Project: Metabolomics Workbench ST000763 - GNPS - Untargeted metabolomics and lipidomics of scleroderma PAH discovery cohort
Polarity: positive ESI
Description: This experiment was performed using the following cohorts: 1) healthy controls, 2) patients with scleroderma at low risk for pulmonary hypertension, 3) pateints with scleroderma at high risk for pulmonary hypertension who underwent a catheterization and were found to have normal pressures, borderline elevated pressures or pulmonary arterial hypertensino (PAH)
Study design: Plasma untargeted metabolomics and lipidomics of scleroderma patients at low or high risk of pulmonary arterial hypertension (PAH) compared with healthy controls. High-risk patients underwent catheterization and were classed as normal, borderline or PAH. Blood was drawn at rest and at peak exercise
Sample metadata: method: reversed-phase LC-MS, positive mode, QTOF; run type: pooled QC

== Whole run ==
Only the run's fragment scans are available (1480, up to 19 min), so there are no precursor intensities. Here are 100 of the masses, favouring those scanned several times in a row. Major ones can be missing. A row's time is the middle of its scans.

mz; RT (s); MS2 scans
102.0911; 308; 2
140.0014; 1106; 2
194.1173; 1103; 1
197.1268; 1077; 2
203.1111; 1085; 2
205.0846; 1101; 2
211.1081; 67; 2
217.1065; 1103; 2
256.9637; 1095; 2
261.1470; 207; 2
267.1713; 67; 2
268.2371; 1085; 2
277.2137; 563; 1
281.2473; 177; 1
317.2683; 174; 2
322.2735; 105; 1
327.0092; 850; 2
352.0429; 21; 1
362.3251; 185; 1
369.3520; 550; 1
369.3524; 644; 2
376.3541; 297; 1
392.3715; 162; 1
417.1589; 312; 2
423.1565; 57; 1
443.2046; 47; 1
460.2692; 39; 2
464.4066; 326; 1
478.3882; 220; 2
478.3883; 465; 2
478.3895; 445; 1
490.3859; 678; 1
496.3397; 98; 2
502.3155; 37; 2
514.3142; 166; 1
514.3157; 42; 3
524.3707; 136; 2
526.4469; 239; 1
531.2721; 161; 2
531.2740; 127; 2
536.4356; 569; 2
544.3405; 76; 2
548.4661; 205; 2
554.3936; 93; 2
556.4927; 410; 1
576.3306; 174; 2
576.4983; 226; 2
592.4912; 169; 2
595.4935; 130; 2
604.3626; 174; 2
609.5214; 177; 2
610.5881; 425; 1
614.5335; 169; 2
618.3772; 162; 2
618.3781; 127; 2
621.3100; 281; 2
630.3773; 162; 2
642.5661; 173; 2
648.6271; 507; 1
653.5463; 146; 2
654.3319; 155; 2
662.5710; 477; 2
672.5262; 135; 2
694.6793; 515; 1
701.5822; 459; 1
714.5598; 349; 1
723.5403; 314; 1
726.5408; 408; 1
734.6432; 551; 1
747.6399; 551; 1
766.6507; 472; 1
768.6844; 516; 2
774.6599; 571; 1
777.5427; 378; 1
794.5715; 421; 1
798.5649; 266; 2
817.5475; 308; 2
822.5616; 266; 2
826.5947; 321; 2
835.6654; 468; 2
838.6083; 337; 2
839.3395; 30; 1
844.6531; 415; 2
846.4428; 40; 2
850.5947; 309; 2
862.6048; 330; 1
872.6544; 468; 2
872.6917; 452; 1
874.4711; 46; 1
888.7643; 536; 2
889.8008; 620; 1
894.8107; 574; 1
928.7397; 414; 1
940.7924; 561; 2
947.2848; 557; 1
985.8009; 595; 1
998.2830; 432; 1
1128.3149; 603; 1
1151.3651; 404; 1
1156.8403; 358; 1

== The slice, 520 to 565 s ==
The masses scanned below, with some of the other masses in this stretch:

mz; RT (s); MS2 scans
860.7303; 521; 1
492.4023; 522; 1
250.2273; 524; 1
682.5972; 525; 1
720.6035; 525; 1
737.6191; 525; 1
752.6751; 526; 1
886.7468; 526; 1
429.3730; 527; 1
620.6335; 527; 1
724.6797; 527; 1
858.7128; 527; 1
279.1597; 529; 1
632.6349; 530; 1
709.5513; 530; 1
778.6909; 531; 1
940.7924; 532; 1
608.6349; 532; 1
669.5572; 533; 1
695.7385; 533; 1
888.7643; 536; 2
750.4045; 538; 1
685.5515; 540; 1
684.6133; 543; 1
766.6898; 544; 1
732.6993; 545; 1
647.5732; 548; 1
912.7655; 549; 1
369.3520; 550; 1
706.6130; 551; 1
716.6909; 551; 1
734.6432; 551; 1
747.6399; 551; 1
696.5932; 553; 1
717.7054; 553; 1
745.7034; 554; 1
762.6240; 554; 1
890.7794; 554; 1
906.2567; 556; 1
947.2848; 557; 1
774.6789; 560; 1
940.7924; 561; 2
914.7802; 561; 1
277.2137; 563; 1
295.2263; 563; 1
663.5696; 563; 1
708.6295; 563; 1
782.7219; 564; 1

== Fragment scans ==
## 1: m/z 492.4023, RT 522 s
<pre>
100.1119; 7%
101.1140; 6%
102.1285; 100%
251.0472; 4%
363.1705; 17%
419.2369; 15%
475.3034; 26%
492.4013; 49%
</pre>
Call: By mass alone: 102.1285 C6H16N+, 100.1119 C6H14N+. Candidate ion formulas, none certain: C30H54NO4+ 0.08.

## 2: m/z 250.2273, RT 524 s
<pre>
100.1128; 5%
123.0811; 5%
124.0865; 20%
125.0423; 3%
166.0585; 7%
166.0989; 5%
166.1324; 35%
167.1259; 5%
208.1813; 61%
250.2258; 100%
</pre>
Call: Precursor loses C3H6 to 208.1813. By mass alone: 124.0865 C6H10N3+, 100.1128 C6H14N+.

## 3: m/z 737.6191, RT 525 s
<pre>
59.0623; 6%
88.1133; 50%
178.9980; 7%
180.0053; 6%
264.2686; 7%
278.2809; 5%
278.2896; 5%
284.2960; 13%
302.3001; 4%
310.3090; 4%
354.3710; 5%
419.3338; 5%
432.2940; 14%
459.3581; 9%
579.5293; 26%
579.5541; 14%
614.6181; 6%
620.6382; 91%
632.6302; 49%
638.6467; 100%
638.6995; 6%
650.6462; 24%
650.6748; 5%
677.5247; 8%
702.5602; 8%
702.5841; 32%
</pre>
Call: Best ion formula, uncertain: C47H81N2O4+. Another ion of the same compound would help confirm this.

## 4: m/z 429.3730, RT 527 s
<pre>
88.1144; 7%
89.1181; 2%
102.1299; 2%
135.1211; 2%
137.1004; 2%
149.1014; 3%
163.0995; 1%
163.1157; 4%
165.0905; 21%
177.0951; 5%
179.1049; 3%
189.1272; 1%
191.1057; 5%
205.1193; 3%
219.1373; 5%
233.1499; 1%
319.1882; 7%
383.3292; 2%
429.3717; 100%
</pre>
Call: The ion is C29H49O2+.

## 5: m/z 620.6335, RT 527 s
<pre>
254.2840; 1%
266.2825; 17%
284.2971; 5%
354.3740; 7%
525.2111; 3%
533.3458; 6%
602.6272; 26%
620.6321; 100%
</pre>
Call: Ion C41H82NO2+, likely [M+H]+ of C41H81NO2; structure open. This scan alone may not settle the call. Estimated probability 0.80.
Structure candidates for C41H81NO2 [M+H]+, most likely first: CCCCCCCCCCCCCC=CC(O)C(C)NC(=O)CCCCCCCCCCCCCCCCCCCCCC (in silico) 13%; none of these 87%
Peak formulas, by exact mass: 254.2840 = C17H36N+; 354.3740 = C23H48NO+; 602.6272 = C41H80NO+; 620.6321 = C41H82NO2+ precursor

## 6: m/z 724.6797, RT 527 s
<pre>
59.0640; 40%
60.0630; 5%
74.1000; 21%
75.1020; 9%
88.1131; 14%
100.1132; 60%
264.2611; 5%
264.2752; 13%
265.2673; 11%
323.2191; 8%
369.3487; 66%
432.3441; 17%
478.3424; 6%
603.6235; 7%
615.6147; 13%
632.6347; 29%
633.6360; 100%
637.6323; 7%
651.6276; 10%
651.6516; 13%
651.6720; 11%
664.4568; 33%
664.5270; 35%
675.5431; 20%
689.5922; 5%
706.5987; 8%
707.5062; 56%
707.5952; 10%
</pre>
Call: By mass alone: 100.1132 C6H14N+, 88.1131 C5H14N+.

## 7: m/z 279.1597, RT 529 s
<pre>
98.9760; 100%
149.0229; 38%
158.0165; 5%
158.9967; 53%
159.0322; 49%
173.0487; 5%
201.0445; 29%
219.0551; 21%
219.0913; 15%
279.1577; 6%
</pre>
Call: Probably not a sample metabolite as such: calcium adduct ion, CaC10H27N2O4+. Estimated probability 0.73.

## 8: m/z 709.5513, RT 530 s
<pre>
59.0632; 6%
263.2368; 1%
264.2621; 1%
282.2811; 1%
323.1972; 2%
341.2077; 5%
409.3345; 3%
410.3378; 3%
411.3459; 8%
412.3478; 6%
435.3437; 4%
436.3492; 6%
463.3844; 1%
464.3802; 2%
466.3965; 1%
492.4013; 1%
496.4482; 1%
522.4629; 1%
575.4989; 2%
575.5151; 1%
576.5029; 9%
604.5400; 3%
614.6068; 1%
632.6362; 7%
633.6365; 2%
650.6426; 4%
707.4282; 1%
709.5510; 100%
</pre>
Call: Best ion formula, uncertain: C47H74NaO3+. Another ion of the same compound would help confirm this.

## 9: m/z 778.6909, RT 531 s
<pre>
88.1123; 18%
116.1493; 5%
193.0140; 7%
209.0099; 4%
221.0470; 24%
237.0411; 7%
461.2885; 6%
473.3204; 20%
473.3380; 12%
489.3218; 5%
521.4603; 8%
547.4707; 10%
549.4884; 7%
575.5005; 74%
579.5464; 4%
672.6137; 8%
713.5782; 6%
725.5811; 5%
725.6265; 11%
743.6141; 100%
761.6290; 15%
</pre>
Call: The ion is C48H92NO6+. This scan alone may not settle the call.

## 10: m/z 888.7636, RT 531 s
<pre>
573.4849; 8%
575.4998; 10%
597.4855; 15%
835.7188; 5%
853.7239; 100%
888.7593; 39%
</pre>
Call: The ion is C55H102NO7+. This scan alone may not settle the call.

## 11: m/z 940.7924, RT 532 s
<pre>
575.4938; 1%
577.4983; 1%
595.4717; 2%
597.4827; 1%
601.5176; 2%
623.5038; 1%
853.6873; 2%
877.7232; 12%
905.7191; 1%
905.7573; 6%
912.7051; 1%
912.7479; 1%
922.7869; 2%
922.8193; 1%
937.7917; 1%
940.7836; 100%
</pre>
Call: Precursor loses H2O to 922.7869, H2O + NH3 to 905.7573.

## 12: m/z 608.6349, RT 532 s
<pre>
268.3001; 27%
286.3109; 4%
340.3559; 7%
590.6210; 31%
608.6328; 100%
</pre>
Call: Ion C40H82NO2+, likely [M+H]+ of C40H81NO2; structure open.

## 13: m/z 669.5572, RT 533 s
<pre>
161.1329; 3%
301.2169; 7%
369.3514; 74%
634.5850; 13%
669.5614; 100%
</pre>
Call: [M+H]+ of C47H72O2; a weak lead is CC(C=CC1=C(C)CCCC1(C)C)=CC=CC(C)=CC(=O)OC1CCC2(C)C(=CCC3C2CCC2(C)C(C(C)CCCC(C)C)CCC32)C1 or something close to it. Estimated probability 0.50.
Structure candidates for C47H72O2 [M+H]+, most likely first: CC(C=CC1=C(C)CCCC1(C)C)=CC=CC(C)=CC(=O)OC1CCC2(C)C(=CCC3C2CCC2(C)C(C(C)CCCC(C)C)CCC32)C1 26%; CC(C=CC1=C(C)CCCC1(C)C)=CC=CC(C)=CC(=O)OC1CCC2(C)C(=CCC3C4CC(C(C)CCCC(C)C)CC4(C)CCC32)C1 11%; none of these 63%
Peak formulas, by exact mass: 161.1329 = C12H17+; 301.2169 = C20H29O2+; 369.3514 = C27H45+; 669.5614 = C47H73O2+ precursor

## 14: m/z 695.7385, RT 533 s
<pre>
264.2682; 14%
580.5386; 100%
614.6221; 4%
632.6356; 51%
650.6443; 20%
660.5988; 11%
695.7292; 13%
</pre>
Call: Likely inorganic or metal-containing ion. Estimated probability 0.80.

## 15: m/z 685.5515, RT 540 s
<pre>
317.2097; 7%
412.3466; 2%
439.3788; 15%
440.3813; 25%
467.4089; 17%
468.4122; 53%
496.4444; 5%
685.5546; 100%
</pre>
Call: The ion is C45H74NaO3+. Another ion of the same compound would help confirm this.

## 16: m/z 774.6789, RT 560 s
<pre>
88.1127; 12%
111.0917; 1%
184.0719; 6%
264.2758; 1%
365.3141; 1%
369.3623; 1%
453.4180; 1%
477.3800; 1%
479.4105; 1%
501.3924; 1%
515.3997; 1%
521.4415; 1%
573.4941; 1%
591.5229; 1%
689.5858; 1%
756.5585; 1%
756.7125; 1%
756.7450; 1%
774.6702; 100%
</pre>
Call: By mass alone: 111.0917 C6H11N2+, 88.1127 C5H14N+.

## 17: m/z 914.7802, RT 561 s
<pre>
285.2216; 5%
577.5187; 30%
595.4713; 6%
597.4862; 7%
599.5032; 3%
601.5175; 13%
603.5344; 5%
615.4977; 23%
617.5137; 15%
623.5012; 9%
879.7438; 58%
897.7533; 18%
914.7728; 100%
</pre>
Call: Precursor loses NH3 to 897.7533, H2O + NH3 to 879.7438. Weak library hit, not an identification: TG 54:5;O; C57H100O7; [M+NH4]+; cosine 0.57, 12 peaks.

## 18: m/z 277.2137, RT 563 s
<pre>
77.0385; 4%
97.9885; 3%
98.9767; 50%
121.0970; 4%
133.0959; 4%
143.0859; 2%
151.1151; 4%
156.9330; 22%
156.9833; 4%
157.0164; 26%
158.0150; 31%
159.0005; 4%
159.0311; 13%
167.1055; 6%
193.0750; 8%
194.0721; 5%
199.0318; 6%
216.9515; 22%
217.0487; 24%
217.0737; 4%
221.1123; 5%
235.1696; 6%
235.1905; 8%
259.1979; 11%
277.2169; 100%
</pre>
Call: By mass alone: 121.0970 C4H13N2O2+, 77.0385 C6H5+.

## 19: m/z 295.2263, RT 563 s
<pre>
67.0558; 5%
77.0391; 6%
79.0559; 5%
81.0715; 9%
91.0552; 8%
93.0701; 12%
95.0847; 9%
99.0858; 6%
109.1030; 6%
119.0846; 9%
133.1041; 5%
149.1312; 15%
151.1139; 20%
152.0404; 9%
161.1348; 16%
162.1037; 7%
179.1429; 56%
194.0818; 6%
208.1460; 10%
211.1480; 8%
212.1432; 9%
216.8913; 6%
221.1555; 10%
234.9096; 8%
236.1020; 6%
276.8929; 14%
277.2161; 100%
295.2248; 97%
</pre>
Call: Precursor loses H2O to 277.2161. Candidate ion formulas, none certain: C18H31O3+ 0.95. The first would be C18H30O3 as [M+H]+. If C18H31O3+: assigned ions: 277.2161 C18H29O2+, 211.1480 C16H19+, 179.1429 C12H19O+, 95.0847 C7H11+, 93.0701 C7H9+, 91.0552 C7H7+, 77.0391 C6H5+. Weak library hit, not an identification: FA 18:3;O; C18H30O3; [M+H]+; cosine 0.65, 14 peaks.

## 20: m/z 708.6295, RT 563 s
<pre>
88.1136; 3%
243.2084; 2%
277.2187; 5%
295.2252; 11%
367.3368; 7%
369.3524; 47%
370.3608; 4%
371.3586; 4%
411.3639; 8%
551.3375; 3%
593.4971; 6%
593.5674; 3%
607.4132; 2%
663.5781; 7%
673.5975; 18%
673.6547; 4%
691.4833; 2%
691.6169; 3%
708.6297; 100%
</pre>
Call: Ion C47H82NO3+, likely [M+NH4]+ of C47H78O3; structure open. This scan alone may not settle the call. Estimated probability 0.71.
Peak formulas, by exact mass: 367.3368 = C27H43+; 369.3524 = C27H45+; 411.3639 = C29H47O+; 593.4971 = C40H65O3+; 593.5674 = C42H73O+; 708.6297 = C47H82NO3+ precursor

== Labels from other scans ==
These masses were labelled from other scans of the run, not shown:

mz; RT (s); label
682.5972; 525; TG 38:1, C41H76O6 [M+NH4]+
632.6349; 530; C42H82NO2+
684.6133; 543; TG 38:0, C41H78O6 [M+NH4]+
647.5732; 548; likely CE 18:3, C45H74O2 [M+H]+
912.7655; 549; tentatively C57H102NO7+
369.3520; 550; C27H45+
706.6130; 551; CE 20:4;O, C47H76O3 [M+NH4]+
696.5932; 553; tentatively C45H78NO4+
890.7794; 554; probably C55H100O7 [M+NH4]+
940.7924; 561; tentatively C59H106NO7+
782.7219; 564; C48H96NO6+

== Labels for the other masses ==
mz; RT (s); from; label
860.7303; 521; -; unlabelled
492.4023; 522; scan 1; unlabelled
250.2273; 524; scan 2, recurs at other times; unlabelled (perhaps background, or a peak's tail)
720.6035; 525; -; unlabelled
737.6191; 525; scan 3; tentatively C47H81N2O4+
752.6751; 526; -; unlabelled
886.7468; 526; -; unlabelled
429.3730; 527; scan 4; probably C29H49O2+
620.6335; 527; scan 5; probably C41H81NO2 [M+H]+
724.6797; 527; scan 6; unlabelled
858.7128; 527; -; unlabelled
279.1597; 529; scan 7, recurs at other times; probably a calcium adduct ion (perhaps background, or a peak's tail)
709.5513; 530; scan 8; tentatively C47H74NaO3+
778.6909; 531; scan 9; probably C48H92NO6+
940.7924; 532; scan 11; unlabelled
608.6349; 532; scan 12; probably C40H81NO2 [M+H]+
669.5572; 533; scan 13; tentatively CC(C=CC1=C(C)CCCC1(C)C)=CC=CC(C)=CC(=O)OC1CCC2(C)C(=CCC3C2CCC2(C)C(C(C)CCCC(C)C)CCC32)C1 or an isomer, C47H72O2 [M+H]+
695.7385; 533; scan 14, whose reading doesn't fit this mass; unlabelled
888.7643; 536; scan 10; probably C55H102NO7+
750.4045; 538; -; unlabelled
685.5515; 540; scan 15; probably C45H74NaO3+
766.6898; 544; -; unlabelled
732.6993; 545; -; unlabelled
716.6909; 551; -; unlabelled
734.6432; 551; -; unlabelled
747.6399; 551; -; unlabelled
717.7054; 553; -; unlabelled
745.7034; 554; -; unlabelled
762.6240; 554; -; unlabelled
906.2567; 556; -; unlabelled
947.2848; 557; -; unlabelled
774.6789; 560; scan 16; unlabelled
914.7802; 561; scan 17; unlabelled
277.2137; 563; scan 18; unlabelled
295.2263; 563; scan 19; unlabelled
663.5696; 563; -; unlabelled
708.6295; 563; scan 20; probably C47H78O3 [M+NH4]+